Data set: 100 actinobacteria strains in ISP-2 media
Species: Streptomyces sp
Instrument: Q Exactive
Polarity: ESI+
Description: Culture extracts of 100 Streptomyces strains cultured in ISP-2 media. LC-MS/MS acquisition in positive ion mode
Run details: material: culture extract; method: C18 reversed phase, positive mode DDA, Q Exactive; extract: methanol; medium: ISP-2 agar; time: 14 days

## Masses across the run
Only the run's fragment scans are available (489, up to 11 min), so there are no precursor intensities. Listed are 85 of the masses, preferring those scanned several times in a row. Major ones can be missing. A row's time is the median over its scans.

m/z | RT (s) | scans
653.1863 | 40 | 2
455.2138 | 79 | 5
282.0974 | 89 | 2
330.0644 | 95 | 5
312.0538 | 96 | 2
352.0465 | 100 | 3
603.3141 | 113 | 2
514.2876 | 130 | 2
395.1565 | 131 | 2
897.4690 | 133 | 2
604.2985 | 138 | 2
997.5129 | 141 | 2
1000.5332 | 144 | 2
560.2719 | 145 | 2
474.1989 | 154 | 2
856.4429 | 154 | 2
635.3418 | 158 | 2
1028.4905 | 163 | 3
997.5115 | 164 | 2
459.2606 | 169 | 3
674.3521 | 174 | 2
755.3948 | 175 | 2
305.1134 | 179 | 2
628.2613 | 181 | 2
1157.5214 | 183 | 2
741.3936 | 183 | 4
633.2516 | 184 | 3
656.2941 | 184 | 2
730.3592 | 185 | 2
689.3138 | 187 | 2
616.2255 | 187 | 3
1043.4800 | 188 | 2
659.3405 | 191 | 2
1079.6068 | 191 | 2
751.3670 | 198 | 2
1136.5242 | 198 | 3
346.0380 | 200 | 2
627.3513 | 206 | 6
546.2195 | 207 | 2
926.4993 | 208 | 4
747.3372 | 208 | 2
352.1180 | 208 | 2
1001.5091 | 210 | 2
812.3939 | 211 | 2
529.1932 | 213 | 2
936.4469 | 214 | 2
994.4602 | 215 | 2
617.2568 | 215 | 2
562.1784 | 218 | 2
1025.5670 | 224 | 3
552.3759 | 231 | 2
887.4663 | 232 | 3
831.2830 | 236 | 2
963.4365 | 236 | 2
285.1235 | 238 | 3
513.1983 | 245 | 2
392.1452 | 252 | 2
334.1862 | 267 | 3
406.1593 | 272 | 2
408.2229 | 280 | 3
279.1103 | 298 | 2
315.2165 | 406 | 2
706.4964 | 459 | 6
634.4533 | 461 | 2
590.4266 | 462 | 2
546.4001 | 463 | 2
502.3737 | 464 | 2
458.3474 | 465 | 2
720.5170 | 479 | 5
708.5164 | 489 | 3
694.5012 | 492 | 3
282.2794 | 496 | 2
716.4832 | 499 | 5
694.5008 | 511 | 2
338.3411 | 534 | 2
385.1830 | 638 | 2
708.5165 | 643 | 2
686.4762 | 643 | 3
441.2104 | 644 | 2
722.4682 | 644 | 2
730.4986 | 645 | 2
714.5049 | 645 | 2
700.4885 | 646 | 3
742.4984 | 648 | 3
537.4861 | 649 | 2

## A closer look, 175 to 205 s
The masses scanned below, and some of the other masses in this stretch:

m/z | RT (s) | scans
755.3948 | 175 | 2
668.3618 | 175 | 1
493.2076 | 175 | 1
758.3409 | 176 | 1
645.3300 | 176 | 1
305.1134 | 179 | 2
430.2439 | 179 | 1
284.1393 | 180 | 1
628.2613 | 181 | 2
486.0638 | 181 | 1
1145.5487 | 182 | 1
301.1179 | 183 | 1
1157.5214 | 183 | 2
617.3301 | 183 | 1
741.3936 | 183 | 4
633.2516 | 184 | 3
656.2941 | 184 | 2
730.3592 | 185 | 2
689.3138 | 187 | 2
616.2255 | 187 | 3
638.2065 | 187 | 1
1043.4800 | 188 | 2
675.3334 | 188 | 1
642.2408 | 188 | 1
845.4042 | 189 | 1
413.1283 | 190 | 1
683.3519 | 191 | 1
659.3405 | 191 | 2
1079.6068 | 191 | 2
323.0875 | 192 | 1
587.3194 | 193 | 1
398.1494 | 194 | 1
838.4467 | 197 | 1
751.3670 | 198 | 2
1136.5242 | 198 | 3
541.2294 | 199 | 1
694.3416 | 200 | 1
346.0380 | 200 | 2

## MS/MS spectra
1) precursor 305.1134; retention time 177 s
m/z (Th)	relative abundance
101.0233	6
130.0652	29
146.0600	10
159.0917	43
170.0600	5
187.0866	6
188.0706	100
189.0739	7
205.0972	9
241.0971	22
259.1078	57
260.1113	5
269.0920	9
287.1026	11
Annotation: Neutral losses: CH2O2 (formic acid (or H2O + CO)) to 259.1078. Characteristic ions: 159.0917 tryptophan immonium. 2-(3-carboxypropanoylamino)-3-indol-3-ylpropanoic acid, C15H16N2O5, [M+H]+, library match (level 2). SMILES O=C(O)CCC(=O)NC(Cc1c[nH]c2ccccc12)C(=O)O

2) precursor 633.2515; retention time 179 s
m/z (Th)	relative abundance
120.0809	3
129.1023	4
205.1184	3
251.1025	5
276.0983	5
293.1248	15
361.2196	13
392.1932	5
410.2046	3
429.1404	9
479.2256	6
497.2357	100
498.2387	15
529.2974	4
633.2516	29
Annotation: Assigned product ions: 361.2196 C14H29N6O5+, 293.1248 C13H17N4O4+, 276.0983 C13H14N3O4+. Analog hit: Mirubactin | N=C(N)NCCCC(NC(=O)c1cccc(O)c1O)C(=O)NC(CCCN(C=O)OC(=O)c1cccc(O)c1O)C(=O)O | [M+H]+ | delta +28.0313 | +C2H4. 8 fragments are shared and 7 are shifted. Ion C28H37N6O11+, neutral C28H36N6O11. Treat the relationship as a lead only.

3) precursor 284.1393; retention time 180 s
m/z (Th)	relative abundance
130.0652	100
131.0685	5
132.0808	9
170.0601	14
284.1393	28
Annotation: Marker ions: 130.0652 indolylmethyl (quinolinium). Putatively cyclo(L-Trp-L-Pro) (C16H17N3O2, [M+H]+): O=C1NC(Cc2c[nH]c3ccccc23)C(=O)N2CCCC12

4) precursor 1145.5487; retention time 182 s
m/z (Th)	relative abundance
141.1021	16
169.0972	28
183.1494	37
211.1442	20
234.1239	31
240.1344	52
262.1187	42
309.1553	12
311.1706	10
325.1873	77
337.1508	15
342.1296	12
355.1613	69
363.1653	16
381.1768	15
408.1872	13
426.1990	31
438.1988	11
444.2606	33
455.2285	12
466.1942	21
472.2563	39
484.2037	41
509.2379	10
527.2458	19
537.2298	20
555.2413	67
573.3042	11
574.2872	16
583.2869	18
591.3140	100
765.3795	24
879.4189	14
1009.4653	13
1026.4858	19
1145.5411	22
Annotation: Ion C54H78N10NaO16+, likely [2M+Na]+ of C27H39N5O8; structure open. This ion alone may not settle the call. Estimated probability 0.84.

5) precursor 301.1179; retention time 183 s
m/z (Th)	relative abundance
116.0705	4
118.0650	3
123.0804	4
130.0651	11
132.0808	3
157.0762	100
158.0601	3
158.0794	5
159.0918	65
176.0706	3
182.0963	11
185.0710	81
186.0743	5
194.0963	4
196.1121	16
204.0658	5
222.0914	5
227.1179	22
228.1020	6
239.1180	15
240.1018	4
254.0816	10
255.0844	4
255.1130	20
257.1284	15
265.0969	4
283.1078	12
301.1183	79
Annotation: Peaks explained: 255.1130 C15H15N2O2+, 227.1179 C14H15N2O+, 196.1121 C14H14N+, 185.0710 C11H9N2O+, 159.0918 C10H11N2+, 157.0762 C10H9N2+. Ion C16H17N2O4+, likely [M+H]+ of C16H16N2O4; structure open. Estimated probability 0.91.

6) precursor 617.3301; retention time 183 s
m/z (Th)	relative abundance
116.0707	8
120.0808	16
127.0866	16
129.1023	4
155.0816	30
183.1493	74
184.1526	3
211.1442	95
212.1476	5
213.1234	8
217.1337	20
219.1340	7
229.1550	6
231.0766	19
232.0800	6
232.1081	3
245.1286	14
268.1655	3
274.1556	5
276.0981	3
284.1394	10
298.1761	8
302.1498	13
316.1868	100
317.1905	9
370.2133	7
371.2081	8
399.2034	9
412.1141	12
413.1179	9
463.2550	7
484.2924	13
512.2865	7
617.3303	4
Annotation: Assigned ions: 316.1868 C14H26N3O5+, 211.1442 C11H19N2O2+, 183.1493 C10H19N2O+, 155.0816 C7H11N2O2+. Ion C30H45N6O8+, likely [M+H]+ of C30H44N6O8; structure open. Estimated probability 0.95. Likely class: Polypeptides.
Chance of each structure for C30H44N6O8 [M+H]+:
CC(C)CC(NC(=O)C1CCCN1C(=O)C(Cc1ccccc1)NC(=O)C1CCCN1C(=O)CN)C(=O)NC(CO)C(=O)O (in silico) (0.08)
CCC(C)C(NC(=O)C1CCCN1C(=O)C(Cc1ccccc1)NC(=O)C1CCCN1C(=O)CN)C(=O)NC(CO)C(=O)O (in silico) (0.08)
not listed (0.84)

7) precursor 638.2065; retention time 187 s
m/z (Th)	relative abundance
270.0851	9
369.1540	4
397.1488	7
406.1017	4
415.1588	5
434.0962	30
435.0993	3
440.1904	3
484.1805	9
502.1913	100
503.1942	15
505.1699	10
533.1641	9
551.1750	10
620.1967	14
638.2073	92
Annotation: Tentative composition C28H33N5NaO11+. This ion alone may not settle the call. Estimated probability 0.83.

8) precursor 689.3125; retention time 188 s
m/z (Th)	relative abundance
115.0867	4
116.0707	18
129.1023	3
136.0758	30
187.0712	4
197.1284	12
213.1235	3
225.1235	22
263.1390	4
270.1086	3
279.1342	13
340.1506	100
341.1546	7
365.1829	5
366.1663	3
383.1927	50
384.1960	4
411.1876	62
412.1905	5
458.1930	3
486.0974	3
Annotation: Assigned ions: 340.1506 C15H22N3O6+, 225.1235 C11H17N2O3+, 136.0758 C8H10NO+. Ion C32H45N6O11+, likely [M+H]+ of C32H44N6O11; structure open. Estimated probability 0.95. Likely class: Polypeptides.

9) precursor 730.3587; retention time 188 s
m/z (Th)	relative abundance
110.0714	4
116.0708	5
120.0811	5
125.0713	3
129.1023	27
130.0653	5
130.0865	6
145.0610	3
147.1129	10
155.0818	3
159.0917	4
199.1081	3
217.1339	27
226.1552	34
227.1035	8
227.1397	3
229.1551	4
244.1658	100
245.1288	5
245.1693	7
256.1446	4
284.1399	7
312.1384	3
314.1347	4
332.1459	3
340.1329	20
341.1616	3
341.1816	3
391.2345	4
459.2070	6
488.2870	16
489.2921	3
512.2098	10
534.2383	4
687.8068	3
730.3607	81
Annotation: Assigned product ions: 244.1658 C11H22N3O3+, 226.1552 C11H20N3O2+, 217.1339 C13H17N2O+, 129.1023 C6H13N2O+. Ion C35H52N7O8S+, likely [M+H]+ of C35H51N7O8S; structure open. Estimated probability 0.91.
Chance of each structure for C35H51N7O8S [M+H]+:
CSCCC(NC(=O)C1CCC(=O)N1)C(=O)N1CCCC1C(=O)NC(Cc1ccccc1)C(=O)N1CCCC1C(=O)NC(CCCCN)C(=O)O (in silico) (0.23)
not listed (0.77)

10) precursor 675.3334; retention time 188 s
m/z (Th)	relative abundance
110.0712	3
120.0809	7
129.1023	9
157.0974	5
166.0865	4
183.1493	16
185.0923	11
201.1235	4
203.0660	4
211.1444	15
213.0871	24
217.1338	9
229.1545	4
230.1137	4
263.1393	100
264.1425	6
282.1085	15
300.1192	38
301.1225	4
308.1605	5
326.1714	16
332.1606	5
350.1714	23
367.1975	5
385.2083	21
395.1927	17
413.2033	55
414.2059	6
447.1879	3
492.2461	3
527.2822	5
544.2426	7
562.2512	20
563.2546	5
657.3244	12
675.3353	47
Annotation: Ion C32H47N6O10+, likely [M+H]+ of C32H46N6O10; structure open. Estimated probability 0.94.

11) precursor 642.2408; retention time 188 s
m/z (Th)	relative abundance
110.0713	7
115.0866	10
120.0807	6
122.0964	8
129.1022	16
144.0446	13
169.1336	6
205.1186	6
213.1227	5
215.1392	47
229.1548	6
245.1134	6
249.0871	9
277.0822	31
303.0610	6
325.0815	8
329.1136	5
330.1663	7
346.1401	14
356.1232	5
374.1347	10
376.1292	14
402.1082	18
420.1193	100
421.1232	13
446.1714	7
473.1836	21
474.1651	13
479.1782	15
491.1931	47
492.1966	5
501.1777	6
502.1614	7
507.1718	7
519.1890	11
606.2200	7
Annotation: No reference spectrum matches. No formula scored well. Fragments with one fitting formula: 122.0964 C8H12N+, 120.0807 C8H10N+, 115.0866 C5H11N2O+.

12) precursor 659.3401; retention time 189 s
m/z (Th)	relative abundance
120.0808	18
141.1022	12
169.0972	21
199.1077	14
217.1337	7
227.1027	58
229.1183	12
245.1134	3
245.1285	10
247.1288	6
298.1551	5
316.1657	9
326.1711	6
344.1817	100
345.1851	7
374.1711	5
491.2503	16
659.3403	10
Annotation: Assigned product ions: 491.2503 C24H35N4O7+, 344.1817 C15H26N3O6+, 227.1027 C10H15N2O4+, 199.1077 C9H15N2O3+, 169.0972 C8H13N2O2+, 120.0808 C8H10N+. Ion C32H47N6O9+, likely [M+H]+ of C32H46N6O9; structure open. Estimated probability 1.00.
Chance of each structure for C32H46N6O9 [M+H]+:
CC(N)C(=O)N1CCCC1C(=O)NC(Cc1ccccc1)C(=O)N1CCCC1C(=O)NC(CCC(=O)O)C(=O)NC(C(=O)O)C(C)C (in silico) (0.23)
not listed (0.77)

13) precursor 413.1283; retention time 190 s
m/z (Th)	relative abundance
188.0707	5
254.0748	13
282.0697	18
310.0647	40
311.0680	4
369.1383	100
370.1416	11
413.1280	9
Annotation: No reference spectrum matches. Ranked ion formulas (unconfirmed): C20H21N4O4S+ 0.50. Losses from the precursor: CO2 to 369.1383.

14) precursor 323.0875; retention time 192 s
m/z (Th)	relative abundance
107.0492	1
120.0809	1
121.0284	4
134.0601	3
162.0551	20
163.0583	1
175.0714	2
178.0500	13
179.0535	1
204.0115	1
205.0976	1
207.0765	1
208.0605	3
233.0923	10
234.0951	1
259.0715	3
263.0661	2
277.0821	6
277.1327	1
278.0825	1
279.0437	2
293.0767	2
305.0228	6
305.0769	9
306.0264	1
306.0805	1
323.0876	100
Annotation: Fragments: 305.0769 C14H13N2O6+, 277.0821 C13H13N2O5+, 233.0923 C12H13N2O3+, 178.0500 C9H8NO3+, 162.0551 C9H8NO2+, 121.0284 C7H5O2+. Tentative composition C14H15N2O7+. Estimated probability 0.87.

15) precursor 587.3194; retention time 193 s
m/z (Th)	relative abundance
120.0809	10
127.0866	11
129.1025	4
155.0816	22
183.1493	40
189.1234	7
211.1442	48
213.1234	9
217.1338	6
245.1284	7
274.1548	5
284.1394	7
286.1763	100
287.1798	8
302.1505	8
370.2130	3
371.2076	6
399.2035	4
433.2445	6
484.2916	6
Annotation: Assigned ions: 286.1763 C13H24N3O4+, 211.1442 C11H19N2O2+. Ion C29H43N6O7+, likely [M+H]+ of C29H42N6O7; structure open. Estimated probability 0.98. Likely class: Polypeptides.
Chance of each structure for C29H42N6O7 [M+H]+:
CC(C)CC(NC(=O)C1CCCN1C(=O)C(Cc1ccccc1)NC(=O)C1CCCN1C(=O)CN)C(=O)NCC(=O)O (in silico) (0.13)
CCC(C)C(NC(=O)C1CCCN1C(=O)C(Cc1ccccc1)NC(=O)C1CCCN1C(=O)CN)C(=O)NCC(=O)O (in silico) (0.06)
not listed (0.81)

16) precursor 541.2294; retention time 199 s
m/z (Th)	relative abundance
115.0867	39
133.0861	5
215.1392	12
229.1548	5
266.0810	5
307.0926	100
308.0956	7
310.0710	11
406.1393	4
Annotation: Assigned ions: 307.0926 C14H15N2O6+, 115.0867 C5H11N2O+. Tentative composition C27H33N4O8+. Estimated probability 0.58.

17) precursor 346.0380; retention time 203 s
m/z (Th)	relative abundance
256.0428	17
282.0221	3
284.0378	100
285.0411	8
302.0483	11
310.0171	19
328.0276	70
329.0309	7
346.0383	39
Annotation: Assigned ions: 328.0276 C16H10NO5S+, 302.0483 C15H12NO4S+, 284.0378 C15H10NO3S+, 256.0428 C14H10NO2S+. Tentative composition C16H12NO6S+. Estimated probability 0.81.

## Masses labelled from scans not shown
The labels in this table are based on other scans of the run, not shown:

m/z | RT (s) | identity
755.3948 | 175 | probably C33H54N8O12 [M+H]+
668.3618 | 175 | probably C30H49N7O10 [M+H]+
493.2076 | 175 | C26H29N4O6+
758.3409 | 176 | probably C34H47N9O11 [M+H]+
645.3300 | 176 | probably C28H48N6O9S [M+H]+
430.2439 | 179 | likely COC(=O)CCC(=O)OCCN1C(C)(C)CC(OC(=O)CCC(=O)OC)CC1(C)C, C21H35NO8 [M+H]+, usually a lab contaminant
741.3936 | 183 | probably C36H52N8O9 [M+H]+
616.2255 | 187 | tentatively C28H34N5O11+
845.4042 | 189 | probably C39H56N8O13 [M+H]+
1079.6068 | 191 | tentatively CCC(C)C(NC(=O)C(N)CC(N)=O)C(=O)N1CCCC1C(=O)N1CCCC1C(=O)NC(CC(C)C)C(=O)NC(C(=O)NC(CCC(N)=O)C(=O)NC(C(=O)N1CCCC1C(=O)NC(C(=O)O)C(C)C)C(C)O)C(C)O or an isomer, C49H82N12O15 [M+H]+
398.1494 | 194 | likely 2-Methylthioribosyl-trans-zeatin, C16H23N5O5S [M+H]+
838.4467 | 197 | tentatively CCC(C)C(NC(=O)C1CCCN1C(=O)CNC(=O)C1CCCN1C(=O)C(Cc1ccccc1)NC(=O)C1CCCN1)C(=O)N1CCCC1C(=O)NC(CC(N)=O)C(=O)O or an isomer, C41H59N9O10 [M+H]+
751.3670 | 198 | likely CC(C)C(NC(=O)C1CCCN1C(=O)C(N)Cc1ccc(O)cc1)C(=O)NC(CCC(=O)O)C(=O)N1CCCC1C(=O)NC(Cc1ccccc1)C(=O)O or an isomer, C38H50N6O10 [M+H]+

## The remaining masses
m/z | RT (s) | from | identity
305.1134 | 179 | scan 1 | putatively 2-(3-carboxypropanoylamino)-3-indol-3-ylpropanoic acid, C15H16N2O5 [M+H]+
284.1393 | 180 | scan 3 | putatively cyclo(L-Trp-L-Pro), C16H17N3O2 [M+H]+
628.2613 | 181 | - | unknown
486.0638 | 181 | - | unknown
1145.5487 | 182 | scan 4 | probably C27H39N5O8 [2M+Na]+
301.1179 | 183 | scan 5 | probably C16H16N2O4 [M+H]+
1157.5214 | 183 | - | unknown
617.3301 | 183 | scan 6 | probably C30H44N6O8 [M+H]+
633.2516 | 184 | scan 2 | probably C28H36N6O11 [M+H]+
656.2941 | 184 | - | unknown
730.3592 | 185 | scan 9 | probably C35H51N7O8S [M+H]+
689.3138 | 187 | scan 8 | probably C32H44N6O11 [M+H]+
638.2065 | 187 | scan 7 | tentatively C28H33N5NaO11+
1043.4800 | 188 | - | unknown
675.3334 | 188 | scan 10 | probably C32H46N6O10 [M+H]+
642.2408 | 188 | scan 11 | unknown
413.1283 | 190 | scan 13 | unknown
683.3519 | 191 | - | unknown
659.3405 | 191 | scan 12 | probably C32H46N6O9 [M+H]+
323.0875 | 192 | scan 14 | tentatively C14H15N2O7+
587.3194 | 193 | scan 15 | probably C29H42N6O7 [M+H]+
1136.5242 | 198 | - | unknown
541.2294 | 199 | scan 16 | tentatively C27H33N4O8+
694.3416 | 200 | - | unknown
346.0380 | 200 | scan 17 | tentatively C16H12NO6S+